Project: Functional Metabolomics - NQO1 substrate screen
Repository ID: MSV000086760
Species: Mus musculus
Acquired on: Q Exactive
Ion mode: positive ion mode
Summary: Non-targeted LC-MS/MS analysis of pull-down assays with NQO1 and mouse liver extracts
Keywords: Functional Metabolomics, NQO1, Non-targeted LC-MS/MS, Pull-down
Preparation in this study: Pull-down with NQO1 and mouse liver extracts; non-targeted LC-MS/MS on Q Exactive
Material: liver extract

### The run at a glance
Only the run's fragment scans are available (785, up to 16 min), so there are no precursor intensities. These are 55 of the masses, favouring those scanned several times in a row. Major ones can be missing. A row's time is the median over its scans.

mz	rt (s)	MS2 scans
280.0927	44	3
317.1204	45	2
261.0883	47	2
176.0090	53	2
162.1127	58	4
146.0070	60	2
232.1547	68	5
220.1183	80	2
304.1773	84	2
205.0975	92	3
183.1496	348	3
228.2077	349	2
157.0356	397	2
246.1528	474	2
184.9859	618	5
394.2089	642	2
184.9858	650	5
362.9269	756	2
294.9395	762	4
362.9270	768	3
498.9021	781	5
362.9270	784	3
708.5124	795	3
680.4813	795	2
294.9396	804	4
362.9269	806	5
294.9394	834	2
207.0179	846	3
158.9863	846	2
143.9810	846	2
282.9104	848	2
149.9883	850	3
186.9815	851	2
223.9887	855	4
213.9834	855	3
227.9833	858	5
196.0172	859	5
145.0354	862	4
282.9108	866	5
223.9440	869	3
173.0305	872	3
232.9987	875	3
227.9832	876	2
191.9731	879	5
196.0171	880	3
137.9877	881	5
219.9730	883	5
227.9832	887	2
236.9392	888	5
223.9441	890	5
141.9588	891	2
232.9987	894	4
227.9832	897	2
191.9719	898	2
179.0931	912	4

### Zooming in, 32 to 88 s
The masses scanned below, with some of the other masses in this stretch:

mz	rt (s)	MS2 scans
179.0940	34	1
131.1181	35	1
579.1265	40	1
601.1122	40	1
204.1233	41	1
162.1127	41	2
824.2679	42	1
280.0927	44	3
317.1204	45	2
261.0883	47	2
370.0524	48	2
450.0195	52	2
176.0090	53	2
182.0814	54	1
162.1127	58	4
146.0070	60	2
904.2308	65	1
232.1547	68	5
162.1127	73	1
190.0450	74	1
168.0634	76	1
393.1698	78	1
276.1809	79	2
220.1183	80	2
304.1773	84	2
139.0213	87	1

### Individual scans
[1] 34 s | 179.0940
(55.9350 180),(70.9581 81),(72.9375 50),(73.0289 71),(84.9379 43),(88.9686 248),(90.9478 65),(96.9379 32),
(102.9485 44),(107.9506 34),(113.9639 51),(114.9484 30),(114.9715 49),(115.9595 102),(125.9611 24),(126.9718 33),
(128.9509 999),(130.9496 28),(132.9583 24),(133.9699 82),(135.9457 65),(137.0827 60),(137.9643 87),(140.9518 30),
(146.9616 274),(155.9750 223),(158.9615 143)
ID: Reads as inorganic or metal-containing ion.

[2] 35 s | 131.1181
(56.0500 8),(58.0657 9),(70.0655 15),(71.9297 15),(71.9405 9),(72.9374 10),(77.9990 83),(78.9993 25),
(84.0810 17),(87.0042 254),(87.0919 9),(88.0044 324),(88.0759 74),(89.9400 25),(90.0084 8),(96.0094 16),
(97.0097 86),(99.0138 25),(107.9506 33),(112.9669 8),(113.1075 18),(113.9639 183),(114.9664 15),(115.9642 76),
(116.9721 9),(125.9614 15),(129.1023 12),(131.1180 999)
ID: Ion formula probably C6H15N2O+.

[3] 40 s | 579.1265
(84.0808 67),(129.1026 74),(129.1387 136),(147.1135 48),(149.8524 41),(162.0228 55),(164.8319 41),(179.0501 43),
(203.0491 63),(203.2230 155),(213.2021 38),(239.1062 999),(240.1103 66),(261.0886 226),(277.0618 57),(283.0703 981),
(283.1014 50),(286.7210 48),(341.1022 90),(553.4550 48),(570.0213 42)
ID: Not annotated.

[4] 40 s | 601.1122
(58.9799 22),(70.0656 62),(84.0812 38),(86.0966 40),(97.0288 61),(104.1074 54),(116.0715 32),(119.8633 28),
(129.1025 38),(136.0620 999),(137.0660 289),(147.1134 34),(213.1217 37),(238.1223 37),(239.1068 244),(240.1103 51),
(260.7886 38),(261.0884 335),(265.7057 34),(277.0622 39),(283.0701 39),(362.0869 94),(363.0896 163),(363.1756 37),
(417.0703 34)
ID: Not annotated.

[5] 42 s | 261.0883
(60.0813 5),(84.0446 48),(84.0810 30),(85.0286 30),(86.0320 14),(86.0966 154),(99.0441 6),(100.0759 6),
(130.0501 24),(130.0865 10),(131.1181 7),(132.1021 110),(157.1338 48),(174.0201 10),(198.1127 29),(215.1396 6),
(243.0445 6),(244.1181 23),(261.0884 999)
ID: Tentatively 4-(2-Hydroxyethyl)-1-piperazineethanesulfonic acid, O=S(=O)(O)CCN1CCN(CCO)CC1 or a related isomer (C8H18N2O4S, [M+Na]+).
Ranked candidates for C8H18N2O4S [M+Na]+:
- 0.36 4-(2-Hydroxyethyl)-1-piperazineethanesulfonic acid, O=S(=O)(O)CCN1CCN(CCO)CC1
- 0.64 not listed
Peaks:
- 84.0446 C4H6NO+
- 84.0810 C5H10N+
- 85.0286 C4H5O2+
- 86.0966 C5H12N+
- 99.0441 C5H7O2+
- 130.0501 C5H8NO3+
- 130.0865 C6H12NO2+
- 131.1181 C6H15N2O+
- 132.1021 C6H14NO2+
- 157.1338 C8H17N2O+
- 174.0201 C4H9NNaO3S+
- 261.0884 precursor

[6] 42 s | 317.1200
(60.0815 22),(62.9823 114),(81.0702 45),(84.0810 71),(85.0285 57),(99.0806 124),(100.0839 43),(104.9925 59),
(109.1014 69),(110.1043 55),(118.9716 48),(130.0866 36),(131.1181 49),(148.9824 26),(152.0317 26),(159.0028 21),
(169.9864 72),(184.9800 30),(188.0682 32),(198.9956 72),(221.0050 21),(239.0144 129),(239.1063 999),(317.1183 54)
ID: No confident match or formula.

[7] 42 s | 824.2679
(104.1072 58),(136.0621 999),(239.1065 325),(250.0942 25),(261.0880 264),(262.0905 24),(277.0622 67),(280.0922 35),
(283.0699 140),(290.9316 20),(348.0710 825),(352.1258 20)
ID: Not annotated.

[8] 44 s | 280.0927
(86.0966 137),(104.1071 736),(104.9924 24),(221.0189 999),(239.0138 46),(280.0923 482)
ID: [M+Na]+ of C8H20NO6P, probably Glycero-3-phosphocholine, C[N+](C)(C)CCOP(=O)([O-])OCC(O)CO. Likely class: Glycerophospholipids.
Ranked candidates for C8H20NO6P [M+Na]+:
- 0.83 Glycero-3-phosphocholine, C[N+](C)(C)CCOP(=O)([O-])OCC(O)CO
- 0.17 not listed
Peaks:
- 86.0966 C5H12N+
- 104.1071 C5H14NO+ choline
- 221.0189 C5H11NaO6P+ from *CCOP(=O)([O-])OCC(O)CO
- 280.0923 precursor

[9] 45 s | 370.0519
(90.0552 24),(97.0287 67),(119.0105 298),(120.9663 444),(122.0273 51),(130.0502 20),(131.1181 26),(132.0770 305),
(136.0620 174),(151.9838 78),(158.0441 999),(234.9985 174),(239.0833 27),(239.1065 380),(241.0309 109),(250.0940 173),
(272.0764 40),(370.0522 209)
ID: Likely adenosine 5'-monophosphate, Nc1ncnc2c1ncn2C1OC(COP(=O)(O)O)C(O)C1O or a close isomer (C10H14N5O7P, [M+Na]+).
Ranked candidates for C10H14N5O7P [M+Na]+:
- 0.50 adenosine 5'-monophosphate, Nc1ncnc2c1ncn2C1OC(COP(=O)(O)O)C(O)C1O
- 0.05 Alpha-adenosine monophosphate, Nc1ncnc2ncn(C3OC(COP(=O)(O)O)C(O)C3O)c12
- 0.03 3'-AMP, Nc1ncnc2c1ncn2C1OC(CO)C(OP(=O)(O)O)C1O
- 0.42 not listed
Peaks:
- 97.0287 C5H5O2+
- 119.0105 C5H4NaO2+
- 132.0770 C4H10N3O2+
- 136.0620 C5H6N5+
- 272.0764 C10H11N5NaO3+
- 370.0522 precursor

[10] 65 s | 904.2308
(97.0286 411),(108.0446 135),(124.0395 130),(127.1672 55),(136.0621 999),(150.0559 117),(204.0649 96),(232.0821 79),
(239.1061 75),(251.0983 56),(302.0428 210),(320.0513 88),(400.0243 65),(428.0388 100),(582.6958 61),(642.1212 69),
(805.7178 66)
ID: Unknown.

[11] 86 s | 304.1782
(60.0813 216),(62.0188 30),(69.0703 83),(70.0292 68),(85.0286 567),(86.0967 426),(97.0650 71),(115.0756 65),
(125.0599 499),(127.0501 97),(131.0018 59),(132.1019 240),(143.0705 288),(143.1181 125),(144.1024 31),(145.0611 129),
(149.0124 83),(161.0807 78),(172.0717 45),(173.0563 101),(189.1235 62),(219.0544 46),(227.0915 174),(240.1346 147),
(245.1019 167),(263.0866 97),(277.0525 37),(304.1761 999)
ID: No annotation.

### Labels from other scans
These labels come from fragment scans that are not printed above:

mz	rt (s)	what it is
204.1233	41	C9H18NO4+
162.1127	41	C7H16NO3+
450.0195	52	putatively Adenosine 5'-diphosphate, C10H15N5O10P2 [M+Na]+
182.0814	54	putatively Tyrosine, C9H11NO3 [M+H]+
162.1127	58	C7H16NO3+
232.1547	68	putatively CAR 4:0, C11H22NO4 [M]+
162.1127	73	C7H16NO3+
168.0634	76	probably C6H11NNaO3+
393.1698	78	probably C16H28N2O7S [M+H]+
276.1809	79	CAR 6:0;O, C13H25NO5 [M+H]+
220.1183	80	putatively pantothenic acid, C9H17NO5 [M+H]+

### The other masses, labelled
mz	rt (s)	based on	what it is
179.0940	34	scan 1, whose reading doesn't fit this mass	unlabelled
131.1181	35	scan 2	tentatively C6H15N2O+
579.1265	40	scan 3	unlabelled
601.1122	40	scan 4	unlabelled
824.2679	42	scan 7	unlabelled
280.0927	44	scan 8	likely Glycero-3-phosphocholine, C8H20NO6P [M+Na]+
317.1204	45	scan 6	unlabelled
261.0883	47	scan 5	tentatively 4-(2-Hydroxyethyl)-1-piperazineethanesulfonic acid or an isomer, C8H18N2O4S [M+Na]+, usually a lab contaminant
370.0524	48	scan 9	likely adenosine 5'-monophosphate or an isomer, C10H14N5O7P [M+Na]+
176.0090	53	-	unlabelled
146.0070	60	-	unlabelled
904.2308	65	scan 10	unlabelled
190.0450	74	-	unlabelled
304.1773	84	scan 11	unlabelled
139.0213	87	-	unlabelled